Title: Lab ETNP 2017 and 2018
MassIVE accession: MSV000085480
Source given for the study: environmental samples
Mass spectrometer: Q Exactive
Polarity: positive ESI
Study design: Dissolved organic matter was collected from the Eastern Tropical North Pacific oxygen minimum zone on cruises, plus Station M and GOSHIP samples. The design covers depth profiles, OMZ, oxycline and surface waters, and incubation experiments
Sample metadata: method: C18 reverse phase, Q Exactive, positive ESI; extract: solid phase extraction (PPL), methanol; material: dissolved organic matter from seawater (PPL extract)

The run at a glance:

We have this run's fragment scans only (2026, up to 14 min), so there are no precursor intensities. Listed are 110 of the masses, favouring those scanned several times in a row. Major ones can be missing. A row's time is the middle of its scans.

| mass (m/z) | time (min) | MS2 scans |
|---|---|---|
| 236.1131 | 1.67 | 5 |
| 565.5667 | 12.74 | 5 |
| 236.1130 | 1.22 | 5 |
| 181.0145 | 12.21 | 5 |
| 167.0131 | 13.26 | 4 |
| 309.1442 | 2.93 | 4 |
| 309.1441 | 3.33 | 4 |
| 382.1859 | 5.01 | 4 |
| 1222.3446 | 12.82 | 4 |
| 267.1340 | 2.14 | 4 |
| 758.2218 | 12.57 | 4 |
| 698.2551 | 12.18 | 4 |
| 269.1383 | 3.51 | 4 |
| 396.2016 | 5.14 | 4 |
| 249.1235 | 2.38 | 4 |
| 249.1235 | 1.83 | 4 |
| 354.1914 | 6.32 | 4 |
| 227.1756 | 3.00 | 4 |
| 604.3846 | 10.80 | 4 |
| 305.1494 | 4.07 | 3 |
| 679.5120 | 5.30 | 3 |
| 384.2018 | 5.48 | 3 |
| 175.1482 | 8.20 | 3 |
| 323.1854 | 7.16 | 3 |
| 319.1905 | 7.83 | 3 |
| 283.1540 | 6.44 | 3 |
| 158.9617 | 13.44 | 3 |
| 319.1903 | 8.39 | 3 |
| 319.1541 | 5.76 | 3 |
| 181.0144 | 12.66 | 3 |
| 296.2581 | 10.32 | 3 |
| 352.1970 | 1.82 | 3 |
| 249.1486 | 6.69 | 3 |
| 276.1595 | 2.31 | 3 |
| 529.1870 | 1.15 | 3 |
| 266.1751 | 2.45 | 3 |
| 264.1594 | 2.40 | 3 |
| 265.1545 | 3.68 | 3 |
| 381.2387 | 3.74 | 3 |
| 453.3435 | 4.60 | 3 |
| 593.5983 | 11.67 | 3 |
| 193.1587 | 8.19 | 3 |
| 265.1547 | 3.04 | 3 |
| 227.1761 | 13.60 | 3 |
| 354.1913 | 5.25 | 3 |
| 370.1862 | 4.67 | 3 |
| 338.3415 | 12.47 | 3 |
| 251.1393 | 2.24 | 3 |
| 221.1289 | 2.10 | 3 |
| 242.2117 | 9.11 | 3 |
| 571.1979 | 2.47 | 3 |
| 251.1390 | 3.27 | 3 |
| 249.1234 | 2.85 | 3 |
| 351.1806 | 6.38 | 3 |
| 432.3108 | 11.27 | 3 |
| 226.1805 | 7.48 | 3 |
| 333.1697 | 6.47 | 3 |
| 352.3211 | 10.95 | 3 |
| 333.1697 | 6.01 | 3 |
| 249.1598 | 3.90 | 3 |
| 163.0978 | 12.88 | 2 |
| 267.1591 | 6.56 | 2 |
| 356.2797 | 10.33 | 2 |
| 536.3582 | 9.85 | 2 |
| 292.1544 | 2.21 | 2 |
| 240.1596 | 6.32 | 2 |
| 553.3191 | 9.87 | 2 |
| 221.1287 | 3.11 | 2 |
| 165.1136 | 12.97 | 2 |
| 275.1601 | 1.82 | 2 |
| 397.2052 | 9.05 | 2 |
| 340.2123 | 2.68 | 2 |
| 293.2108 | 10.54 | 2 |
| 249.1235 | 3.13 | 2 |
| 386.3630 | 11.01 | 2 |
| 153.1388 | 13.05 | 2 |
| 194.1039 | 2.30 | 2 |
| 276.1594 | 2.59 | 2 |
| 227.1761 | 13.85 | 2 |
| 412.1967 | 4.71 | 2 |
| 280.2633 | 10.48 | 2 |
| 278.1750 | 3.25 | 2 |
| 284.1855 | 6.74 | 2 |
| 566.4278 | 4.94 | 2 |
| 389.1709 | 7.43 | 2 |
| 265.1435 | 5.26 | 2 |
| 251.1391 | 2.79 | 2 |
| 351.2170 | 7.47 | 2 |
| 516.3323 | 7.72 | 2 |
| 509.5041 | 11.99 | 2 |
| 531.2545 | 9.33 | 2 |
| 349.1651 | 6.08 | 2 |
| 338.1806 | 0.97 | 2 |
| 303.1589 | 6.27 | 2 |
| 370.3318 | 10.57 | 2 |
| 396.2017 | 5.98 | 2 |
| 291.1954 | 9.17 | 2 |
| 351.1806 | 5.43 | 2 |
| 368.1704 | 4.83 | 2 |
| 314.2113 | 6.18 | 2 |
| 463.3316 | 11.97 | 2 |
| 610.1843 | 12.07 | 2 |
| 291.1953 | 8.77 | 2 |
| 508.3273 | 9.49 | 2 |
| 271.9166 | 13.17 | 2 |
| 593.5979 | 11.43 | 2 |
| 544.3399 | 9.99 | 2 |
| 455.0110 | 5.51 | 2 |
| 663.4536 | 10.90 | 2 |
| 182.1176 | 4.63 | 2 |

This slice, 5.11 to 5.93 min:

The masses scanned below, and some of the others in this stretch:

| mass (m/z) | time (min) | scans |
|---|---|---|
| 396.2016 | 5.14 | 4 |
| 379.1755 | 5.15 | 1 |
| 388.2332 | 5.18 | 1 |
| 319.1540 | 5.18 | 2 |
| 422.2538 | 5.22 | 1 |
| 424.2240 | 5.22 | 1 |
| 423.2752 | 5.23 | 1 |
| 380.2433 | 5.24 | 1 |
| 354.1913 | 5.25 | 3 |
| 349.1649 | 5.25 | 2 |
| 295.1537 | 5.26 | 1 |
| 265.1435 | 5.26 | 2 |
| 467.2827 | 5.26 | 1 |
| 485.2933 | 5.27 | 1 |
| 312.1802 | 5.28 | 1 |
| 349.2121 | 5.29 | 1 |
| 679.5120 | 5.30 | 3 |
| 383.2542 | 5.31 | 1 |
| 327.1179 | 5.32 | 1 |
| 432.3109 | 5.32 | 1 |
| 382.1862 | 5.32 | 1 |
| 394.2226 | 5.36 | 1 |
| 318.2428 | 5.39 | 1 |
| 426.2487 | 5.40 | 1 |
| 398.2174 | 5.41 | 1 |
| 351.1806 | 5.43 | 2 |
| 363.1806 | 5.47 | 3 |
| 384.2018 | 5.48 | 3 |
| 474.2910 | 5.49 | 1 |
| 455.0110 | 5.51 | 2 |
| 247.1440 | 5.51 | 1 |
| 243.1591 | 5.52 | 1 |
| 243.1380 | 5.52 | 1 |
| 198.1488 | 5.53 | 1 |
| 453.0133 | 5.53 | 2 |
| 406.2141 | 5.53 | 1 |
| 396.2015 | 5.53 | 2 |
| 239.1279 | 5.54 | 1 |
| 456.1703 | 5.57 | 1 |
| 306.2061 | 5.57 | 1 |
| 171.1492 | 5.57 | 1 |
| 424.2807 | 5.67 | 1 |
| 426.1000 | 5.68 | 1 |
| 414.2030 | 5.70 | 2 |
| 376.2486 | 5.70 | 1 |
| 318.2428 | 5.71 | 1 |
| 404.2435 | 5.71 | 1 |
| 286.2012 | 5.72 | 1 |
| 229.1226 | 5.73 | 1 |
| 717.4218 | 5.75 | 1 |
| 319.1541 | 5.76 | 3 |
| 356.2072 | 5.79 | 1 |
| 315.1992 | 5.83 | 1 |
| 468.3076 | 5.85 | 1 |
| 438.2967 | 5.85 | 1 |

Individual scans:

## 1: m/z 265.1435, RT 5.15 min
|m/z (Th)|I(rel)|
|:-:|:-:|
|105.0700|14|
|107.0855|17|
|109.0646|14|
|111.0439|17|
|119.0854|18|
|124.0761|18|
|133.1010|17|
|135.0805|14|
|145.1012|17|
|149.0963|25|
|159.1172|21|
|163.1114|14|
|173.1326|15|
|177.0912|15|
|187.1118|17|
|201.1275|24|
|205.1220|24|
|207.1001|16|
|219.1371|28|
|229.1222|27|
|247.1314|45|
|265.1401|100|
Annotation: Mass differences fit 2 H2O to 229.1222, CH2O2 to 219.1371, C2H4O2 to 205.1220, CH2O2 + H2O to 201.1275. Low-mass fragments fit 173.1326 C13H17+, 163.1114 C11H15O+, 159.1172 C12H15+, 149.0963 C10H13O+, 135.0805 C9H11O+, 119.0854 C9H11+, 111.0439 C6H7O2+, 109.0646 C7H9O+, 107.0855 C8H11+, 105.0700 C8H9+.

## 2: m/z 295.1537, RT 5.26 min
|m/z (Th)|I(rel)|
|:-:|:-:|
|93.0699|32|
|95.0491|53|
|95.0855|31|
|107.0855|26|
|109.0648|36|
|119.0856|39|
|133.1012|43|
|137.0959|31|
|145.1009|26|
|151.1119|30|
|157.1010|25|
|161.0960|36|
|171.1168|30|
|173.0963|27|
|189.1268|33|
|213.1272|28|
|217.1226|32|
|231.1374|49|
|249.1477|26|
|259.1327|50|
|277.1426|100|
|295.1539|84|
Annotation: Composition C16H23O5+; not identified further. Estimated probability 1.00. Class: Prenol lipids.
Peaks:
295.1539 = precursor
277.1426 = C16H21O4+ (loss of H2O)
259.1327 = C16H19O3+ (loss of 2 H2O)
249.1477 = C15H21O3+ (loss of CH2O2)
231.1374 = C15H19O2+ (loss of CH2O2 + H2O)
217.1226 = C14H17O2+ (loss of C2H6O3)
213.1272 = C15H17O+
189.1268 = C13H17O+
173.0963 = C12H13O+
171.1168 = C13H15+
161.0960 = C11H13O+
157.1010 = C12H13+
151.1119 = C10H15O+
137.0959 = C9H13O+
119.0856 = C9H11+
109.0648 = C7H9O+
107.0855 = C8H11+
95.0855 = C7H11+
95.0491 = C6H7O+
93.0699 = C7H9+

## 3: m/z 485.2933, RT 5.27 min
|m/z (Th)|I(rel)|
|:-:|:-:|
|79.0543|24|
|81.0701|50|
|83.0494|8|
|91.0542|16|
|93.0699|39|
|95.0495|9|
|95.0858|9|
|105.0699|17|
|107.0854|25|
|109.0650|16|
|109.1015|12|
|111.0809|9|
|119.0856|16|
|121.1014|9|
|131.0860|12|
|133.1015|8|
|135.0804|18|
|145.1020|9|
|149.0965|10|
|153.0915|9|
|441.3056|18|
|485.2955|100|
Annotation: Low-mass fragments fit 153.0915 C9H13O2+, 149.0965 C10H13O+, 135.0804 C9H11O+, 131.0860 C10H11+, 119.0856 C9H11+, 111.0809 C7H11O+, 109.1015 C8H13+, 109.0650 C7H9O+, 107.0854 C8H11+, 105.0699 C8H9+, 95.0858 C7H11+, 95.0495 C6H7O+, 93.0699 C7H9+, 91.0542 C7H7+, 83.0494 C5H7O+, 81.0701 C6H9+, 79.0543 C6H7+. Often a marker: 91.0542 (benzyl or tropylium); isomers are possible.

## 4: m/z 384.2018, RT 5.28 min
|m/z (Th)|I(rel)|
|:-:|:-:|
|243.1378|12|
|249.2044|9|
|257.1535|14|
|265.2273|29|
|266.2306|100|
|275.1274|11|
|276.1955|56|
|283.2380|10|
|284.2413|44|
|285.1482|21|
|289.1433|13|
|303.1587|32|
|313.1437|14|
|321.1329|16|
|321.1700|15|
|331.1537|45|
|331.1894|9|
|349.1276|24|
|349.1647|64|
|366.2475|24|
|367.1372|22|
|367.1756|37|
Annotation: Ion formula probably C19H30NO7+. Estimated probability 0.84.
Peaks:
367.1756 = C19H27O7+ (loss of NH3)
349.1647 = C19H25O6+ (loss of H2O + NH3)
331.1537 = C19H23O5+ (loss of 2 H2O + NH3)
321.1700 = C18H25O5+ (loss of CH5NO2)
321.1329 = C17H21O6+
313.1437 = C19H21O4+
303.1587 = C18H23O4+
289.1433 = C17H21O4+
285.1482 = C18H21O3+
276.1955 = C17H26NO2+
275.1274 = C16H19O4+
257.1535 = C17H21O2+
243.1378 = C16H19O2+

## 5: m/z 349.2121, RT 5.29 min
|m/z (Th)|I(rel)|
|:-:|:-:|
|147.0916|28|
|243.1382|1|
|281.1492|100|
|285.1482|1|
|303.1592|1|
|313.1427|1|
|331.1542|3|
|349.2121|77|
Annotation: Ion formula probably C19H29N2O4+. Estimated probability 0.58.
Peaks:
349.2121 = precursor
281.1492 = C14H21N2O4+ (loss of C5H8)
147.0916 = C9H11N2+

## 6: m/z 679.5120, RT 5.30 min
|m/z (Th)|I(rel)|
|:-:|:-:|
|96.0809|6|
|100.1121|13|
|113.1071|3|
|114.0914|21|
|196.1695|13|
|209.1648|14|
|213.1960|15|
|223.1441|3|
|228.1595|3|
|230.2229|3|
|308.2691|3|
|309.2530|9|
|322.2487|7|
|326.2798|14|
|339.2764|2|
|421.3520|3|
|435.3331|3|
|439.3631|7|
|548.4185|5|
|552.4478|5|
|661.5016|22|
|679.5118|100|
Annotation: Ion C36H67N6O6+, likely [M+H]+ of C36H66N6O6; structure open. Estimated probability 0.82.
Peaks:
679.5118 = precursor
661.5016 = C36H65N6O5+ (loss of H2O)
552.4478 = C30H58N5O4+
439.3631 = C24H47N4O3+
435.3331 = C24H43N4O3+
421.3520 = C23H49O6+
339.2764 = C18H35N4O2+
326.2798 = C18H36N3O2+
322.2487 = C18H32N3O2+
309.2530 = C18H33N2O2+
308.2691 = C18H34N3O+
230.2229 = C12H28N3O+
228.1595 = C12H22NO3+
223.1441 = C12H19N2O2+
213.1960 = C12H25N2O+
209.1648 = C12H21N2O+
196.1695 = C12H22NO+
114.0914 = C6H12NO+
113.1071 = C6H13N2+
100.1121 = C6H14N+
96.0809 = C6H10N+

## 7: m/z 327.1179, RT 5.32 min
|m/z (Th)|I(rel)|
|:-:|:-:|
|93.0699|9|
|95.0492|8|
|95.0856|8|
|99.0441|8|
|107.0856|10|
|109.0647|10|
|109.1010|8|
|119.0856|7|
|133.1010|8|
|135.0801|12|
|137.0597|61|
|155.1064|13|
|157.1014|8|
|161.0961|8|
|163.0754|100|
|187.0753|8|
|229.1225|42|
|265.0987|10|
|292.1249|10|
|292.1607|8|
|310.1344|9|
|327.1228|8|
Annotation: Low-mass fragments fit 157.1014 C12H13+, 155.1064 C9H15O2+, 137.0597 C8H9O2+, 135.0801 C9H11O+, 119.0856 C9H11+, 109.1010 C8H13+, 109.0647 C7H9O+, 107.0856 C8H11+, 99.0441 C5H7O2+, 95.0856 C7H11+, 95.0492 C6H7O+, 93.0699 C7H9+. Ranked ion formulas (unconfirmed): C17H24ClO2S+ 0.36.

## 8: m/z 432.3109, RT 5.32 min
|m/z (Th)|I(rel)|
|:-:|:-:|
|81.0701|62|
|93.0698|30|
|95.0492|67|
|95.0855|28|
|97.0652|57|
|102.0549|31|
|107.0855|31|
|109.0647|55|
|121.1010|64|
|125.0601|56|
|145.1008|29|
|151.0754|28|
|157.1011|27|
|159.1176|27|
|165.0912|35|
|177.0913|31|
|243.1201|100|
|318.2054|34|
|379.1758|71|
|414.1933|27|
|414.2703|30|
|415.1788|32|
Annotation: Ion formula probably C26H42NO4+. Estimated probability 0.80.
Peaks:
318.2054 = C19H28NO3+
177.0913 = C11H13O2+
165.0912 = C10H13O2+
159.1176 = C12H15+
157.1011 = C12H13+
151.0754 = C9H11O2+
125.0601 = C7H9O2+
109.0647 = C7H9O+
107.0855 = C8H11+
102.0549 = C4H8NO2+
97.0652 = C6H9O+
95.0855 = C7H11+
95.0492 = C6H7O+
93.0698 = C7H9+
81.0701 = C6H9+

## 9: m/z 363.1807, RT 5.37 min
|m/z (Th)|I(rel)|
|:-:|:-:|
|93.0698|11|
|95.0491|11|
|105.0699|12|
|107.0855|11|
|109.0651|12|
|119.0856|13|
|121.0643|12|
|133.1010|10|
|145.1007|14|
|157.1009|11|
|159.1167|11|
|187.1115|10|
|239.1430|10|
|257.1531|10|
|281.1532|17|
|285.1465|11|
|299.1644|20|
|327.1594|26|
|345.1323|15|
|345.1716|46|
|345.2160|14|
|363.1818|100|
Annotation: Ion C20H27O6+, likely [M+H]+ of C20H26O6; structure open. Estimated probability 0.90.
Peaks:
363.1818 = precursor
327.1594 = C20H23O4+ (loss of 2 H2O)
299.1644 = C19H23O3+ (loss of CH2O2 + H2O)
281.1532 = C19H21O2+
257.1531 = C17H21O2+
239.1430 = C17H19O+
187.1115 = C13H15O+
159.1167 = C12H15+
157.1009 = C12H13+
121.0643 = C8H9O+
119.0856 = C9H11+
109.0651 = C7H9O+
107.0855 = C8H11+
105.0699 = C8H9+
95.0491 = C6H7O+
93.0698 = C7H9+

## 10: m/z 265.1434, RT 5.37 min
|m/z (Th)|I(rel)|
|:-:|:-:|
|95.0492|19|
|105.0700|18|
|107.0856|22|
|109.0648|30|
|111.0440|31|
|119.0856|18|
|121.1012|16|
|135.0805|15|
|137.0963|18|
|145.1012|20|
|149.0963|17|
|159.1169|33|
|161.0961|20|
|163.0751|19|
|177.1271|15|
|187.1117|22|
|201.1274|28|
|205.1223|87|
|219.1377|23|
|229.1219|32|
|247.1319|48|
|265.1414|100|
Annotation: Mass differences fit H2O to 247.1319, 2 H2O to 229.1219, C2H4O2 to 205.1223, CH2O2 + H2O to 201.1274. Low-mass fragments fit 159.1169 C12H15+, 149.0963 C10H13O+, 137.0963 C9H13O+, 135.0805 C9H11O+, 119.0856 C9H11+, 111.0440 C6H7O2+, 109.0648 C7H9O+, 107.0856 C8H11+, 105.0700 C8H9+, 95.0492 C6H7O+.

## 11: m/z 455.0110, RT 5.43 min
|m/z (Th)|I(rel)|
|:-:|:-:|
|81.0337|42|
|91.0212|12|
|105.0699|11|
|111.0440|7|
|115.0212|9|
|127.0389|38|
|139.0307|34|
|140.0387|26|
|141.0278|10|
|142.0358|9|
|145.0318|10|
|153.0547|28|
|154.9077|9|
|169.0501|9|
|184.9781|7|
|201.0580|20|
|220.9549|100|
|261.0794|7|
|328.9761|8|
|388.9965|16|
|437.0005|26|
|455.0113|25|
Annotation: Mass differences fit H2O to 437.0005. Low-mass fragments fit 153.0547 C8H9O3+, 127.0389 C6H7O3+, 111.0440 C6H7O2+, 105.0699 C8H9+, 81.0337 C5H5O+.

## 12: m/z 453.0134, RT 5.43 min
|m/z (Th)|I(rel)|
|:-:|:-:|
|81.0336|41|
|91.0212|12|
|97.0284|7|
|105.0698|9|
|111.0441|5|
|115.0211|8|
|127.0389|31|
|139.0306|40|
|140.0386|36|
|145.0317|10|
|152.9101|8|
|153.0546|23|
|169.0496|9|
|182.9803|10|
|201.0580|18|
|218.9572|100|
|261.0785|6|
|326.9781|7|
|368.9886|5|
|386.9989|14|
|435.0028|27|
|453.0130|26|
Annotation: Mass differences fit H2O to 435.0028. Low-mass fragments fit 169.0496 C8H9O4+, 153.0546 C8H9O3+, 127.0389 C6H7O3+, 111.0441 C6H7O2+, 105.0698 C8H9+, 97.0284 C5H5O2+, 81.0336 C5H5O+.

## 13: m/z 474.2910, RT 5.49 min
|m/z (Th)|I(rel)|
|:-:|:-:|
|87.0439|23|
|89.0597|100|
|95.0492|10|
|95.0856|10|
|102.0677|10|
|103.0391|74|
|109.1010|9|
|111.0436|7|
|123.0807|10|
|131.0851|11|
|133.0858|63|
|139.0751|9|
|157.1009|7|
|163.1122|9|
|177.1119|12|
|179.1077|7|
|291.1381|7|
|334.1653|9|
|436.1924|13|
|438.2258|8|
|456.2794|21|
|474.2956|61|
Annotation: Ion formula probably C20H44NO11+. The call may need more than this one scan. Estimated probability 0.62.
Peaks:
474.2956 = precursor
456.2794 = C20H42NO10+ (loss of H2O)
179.1077 = C11H15O2+
177.1119 = C8H17O4+
163.1122 = C11H15O+
157.1009 = C12H13+
139.0751 = C8H11O2+
131.0851 = C10H11+
123.0807 = C8H11O+
111.0436 = C6H7O2+
109.1010 = C8H13+
103.0391 = C4H7O3+
95.0856 = C7H11+
95.0492 = C6H7O+
89.0597 = C4H9O2+
87.0439 = C4H7O2+

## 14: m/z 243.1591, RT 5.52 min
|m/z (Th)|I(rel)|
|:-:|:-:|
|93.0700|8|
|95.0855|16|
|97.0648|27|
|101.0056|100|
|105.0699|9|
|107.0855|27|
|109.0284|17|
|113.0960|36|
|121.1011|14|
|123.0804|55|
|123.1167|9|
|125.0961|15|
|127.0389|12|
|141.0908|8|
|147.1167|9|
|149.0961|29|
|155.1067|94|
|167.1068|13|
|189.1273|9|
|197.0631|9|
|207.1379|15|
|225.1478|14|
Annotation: Ion C13H23O4+, likely [M+H]+ of C13H22O4; structure open. Estimated probability 0.90.
Peaks:
225.1478 = C13H21O3+ (loss of H2O)
207.1379 = C13H19O2+ (loss of 2 H2O)
189.1273 = C13H17O+ (loss of 3 H2O)
167.1068 = C10H15O2+ (loss of C3H8O2)
155.1067 = C9H15O2+ (loss of C4H8O2)
149.0961 = C10H13O+
147.1167 = C11H15+
141.0908 = C8H13O2+
127.0389 = C6H7O3+
125.0961 = C8H13O+
123.1167 = C9H15+
123.0804 = C8H11O+
113.0960 = C7H13O+
109.0284 = C6H5O2+
107.0855 = C8H11+
105.0699 = C8H9+
97.0648 = C6H9O+
95.0855 = C7H11+
93.0700 = C7H9+

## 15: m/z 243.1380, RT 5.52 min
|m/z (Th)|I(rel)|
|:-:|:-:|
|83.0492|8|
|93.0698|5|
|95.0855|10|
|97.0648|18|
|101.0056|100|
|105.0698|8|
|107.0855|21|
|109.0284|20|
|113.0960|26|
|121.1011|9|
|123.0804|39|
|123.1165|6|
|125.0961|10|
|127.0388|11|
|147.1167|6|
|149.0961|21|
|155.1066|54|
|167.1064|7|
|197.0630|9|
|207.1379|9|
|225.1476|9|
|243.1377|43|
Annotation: Ion formula probably C16H19O2+. Estimated probability 0.69.
Peaks:
243.1377 = precursor
167.1064 = C10H15O2+ (loss of C6H4)
155.1066 = C9H15O2+ (loss of C7H4)
149.0961 = C10H13O+ (loss of C6H6O)
147.1167 = C11H15+ (loss of C5H4O2)
125.0961 = C8H13O+
123.1165 = C9H15+
123.0804 = C8H11O+
113.0960 = C7H13O+
109.0284 = C6H5O2+
107.0855 = C8H11+
105.0698 = C8H9+
97.0648 = C6H9O+
95.0855 = C7H11+
93.0698 = C7H9+
83.0492 = C5H7O+

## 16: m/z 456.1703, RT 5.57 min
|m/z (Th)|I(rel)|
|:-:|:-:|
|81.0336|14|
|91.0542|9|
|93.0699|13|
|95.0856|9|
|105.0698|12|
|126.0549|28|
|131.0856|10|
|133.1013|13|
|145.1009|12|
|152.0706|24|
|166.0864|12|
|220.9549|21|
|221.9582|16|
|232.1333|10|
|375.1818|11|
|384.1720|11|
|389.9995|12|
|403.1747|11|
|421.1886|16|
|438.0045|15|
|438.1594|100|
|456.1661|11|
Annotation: Mass differences fit H2O to 438.1594. Ranked ion formulas (unconfirmed): C30H22N3O2+ 0.74. The first would be C30H21N3O2 as [M+H]+. If C30H22N3O2+: peaks explained: 438.1594 C30H20N3O+, 152.0706 C8H10NO2+, 131.0856 C10H11+, 126.0549 C6H8NO2+, 105.0698 C8H9+, 93.0699 C7H9+, 91.0542 C7H7+, 81.0336 C5H5O+.

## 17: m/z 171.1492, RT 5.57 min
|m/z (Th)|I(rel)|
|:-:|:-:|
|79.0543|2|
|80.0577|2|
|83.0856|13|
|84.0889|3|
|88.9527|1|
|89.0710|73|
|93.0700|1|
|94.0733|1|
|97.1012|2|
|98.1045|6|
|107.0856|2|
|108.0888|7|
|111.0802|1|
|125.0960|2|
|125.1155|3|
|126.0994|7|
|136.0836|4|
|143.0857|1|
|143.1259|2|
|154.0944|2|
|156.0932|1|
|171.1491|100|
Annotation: Ion C9H19N2O+, likely [M+H]+ of C9H18N2O; structure open. A better scan would help confirm this. Estimated probability 0.74.
Peaks:
171.1491 = precursor
89.0710 = C3H9N2O+ (loss of C6H10)
83.0856 = C6H11+ (loss of C3H8N2O)

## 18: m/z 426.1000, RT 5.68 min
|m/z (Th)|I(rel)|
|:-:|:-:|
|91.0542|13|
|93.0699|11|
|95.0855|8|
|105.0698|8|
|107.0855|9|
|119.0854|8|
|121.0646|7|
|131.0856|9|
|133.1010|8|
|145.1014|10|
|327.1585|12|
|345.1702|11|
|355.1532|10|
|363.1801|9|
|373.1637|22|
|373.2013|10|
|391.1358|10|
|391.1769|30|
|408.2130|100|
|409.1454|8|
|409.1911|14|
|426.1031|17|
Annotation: Low-mass fragments fit 131.0856 C10H11+, 121.0646 C8H9O+, 119.0854 C9H11+, 107.0855 C8H11+, 105.0698 C8H9+, 95.0855 C7H11+, 93.0699 C7H9+, 91.0542 C7H7+.

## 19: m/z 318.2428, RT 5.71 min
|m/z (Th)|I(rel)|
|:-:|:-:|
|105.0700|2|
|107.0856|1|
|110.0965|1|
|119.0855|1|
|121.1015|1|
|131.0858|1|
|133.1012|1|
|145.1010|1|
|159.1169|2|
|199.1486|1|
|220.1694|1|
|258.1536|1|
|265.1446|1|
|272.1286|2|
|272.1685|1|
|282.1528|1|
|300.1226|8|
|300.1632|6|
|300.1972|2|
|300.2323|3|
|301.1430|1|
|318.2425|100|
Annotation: Composition C20H32NO2+; not identified further.

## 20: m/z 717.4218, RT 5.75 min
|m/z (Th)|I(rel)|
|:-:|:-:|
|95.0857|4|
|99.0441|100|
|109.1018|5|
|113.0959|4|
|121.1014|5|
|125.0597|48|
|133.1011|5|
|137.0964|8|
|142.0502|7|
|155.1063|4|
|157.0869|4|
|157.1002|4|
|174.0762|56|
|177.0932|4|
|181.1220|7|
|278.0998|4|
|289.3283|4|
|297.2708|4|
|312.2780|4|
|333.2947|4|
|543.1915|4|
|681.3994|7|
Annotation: Low-mass fragments fit 174.0762 C7H12NO4+, 142.0502 C6H8NO3+, 137.0964 C9H13O+, 125.0597 C7H9O2+, 99.0441 C5H7O2+.

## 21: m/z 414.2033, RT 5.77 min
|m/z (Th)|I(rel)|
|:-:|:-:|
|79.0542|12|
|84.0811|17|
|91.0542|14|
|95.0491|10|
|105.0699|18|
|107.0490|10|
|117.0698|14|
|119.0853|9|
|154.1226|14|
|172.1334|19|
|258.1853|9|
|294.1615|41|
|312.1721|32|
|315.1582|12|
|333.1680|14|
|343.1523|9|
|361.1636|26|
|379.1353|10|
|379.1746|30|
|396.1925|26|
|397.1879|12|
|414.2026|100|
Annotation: Mass differences fit H2O to 396.1925. Low-mass fragments fit 172.1334 C9H18NO2+, 154.1226 C9H16NO+, 119.0853 C9H11+, 117.0698 C9H9+, 107.0490 C7H7O+, 105.0699 C8H9+, 95.0491 C6H7O+, 91.0542 C7H7+, 84.0811 C5H10N+, 79.0542 C6H7+. Often a marker: 91.0542 (benzyl or tropylium), 84.0811 (lysine or pipecolate immonium); isomers are possible.

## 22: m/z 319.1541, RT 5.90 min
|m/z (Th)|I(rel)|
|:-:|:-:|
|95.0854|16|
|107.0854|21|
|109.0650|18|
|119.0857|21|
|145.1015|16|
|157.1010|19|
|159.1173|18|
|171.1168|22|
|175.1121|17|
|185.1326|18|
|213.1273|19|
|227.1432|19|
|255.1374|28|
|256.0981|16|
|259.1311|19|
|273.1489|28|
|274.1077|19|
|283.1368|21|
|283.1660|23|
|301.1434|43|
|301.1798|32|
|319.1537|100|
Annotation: Ion C18H23O5+, likely [M+H]+ of C18H22O5; structure open. Estimated probability 0.86.
Peaks:
319.1537 = precursor
301.1434 = C18H21O4+ (loss of H2O)
273.1489 = C17H21O3+ (loss of CH2O2)
255.1374 = C17H19O2+ (loss of CH2O2 + H2O)
227.1432 = C16H19O+ (loss of C2H4O4)
213.1273 = C15H17O+
185.1326 = C14H17+
175.1121 = C12H15O+
171.1168 = C13H15+
159.1173 = C12H15+
157.1010 = C12H13+
119.0857 = C9H11+
109.0650 = C7H9O+
107.0854 = C8H11+
95.0854 = C7H11+

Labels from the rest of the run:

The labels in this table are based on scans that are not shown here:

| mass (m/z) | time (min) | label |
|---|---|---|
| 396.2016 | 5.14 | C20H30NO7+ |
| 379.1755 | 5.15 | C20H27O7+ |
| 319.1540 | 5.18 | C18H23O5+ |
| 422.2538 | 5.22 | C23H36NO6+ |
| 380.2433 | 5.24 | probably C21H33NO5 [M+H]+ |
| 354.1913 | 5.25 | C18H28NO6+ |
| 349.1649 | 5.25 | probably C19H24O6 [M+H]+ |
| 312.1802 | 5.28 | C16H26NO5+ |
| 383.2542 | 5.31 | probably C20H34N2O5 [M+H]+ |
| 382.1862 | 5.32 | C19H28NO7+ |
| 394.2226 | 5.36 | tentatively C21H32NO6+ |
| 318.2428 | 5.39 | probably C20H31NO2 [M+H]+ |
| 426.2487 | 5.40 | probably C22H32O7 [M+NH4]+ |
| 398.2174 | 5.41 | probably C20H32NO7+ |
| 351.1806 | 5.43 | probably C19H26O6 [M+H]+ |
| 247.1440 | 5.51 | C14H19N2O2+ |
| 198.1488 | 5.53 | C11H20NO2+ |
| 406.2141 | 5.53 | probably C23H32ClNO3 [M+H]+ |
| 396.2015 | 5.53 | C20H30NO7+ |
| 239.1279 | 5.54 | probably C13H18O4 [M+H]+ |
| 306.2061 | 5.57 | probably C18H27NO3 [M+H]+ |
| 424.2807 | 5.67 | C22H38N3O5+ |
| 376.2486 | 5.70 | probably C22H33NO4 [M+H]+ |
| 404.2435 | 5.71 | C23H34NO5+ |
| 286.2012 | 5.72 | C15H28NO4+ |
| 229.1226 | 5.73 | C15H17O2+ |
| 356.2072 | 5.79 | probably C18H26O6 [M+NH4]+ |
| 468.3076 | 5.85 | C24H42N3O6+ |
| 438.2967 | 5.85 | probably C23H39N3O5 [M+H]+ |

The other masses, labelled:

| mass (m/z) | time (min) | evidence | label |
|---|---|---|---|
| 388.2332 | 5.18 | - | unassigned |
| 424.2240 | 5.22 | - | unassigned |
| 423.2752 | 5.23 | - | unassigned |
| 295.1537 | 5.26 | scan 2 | C16H23O5+ |
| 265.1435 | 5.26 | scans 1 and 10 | unassigned |
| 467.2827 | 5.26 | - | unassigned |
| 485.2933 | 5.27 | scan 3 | unassigned |
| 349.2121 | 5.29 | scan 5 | tentatively C19H29N2O4+ |
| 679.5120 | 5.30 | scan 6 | probably C36H66N6O6 [M+H]+ |
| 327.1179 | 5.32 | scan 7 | unassigned |
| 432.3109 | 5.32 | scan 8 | tentatively C26H42NO4+ |
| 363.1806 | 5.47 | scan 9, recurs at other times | probably C20H26O6 [M+H]+ (perhaps background, or a peak's tail) |
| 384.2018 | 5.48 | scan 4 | tentatively C19H30NO7+ |
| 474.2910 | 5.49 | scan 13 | tentatively C20H44NO11+ |
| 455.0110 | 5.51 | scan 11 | unassigned |
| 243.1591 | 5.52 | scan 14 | probably C13H22O4 [M+H]+ |
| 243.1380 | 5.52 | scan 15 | tentatively C16H19O2+ |
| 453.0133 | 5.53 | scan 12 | unassigned |
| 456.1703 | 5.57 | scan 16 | unassigned |
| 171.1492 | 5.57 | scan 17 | probably C9H18N2O [M+H]+ |
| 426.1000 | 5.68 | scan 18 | unassigned |
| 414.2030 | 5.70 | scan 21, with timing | probably [M+K]+ of the molecule that gives 376.2486 (C22H33NO4) |
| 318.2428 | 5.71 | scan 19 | probably C20H32NO2+ |
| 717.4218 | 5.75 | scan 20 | unassigned |
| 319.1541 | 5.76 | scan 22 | probably C18H22O5 [M+H]+ |
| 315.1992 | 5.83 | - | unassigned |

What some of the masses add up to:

- At 5.70 min, 2 masses probably come from one molecule, C22H33NO4: 376.2486 [M+H]+ and 414.2030 [M+K]+.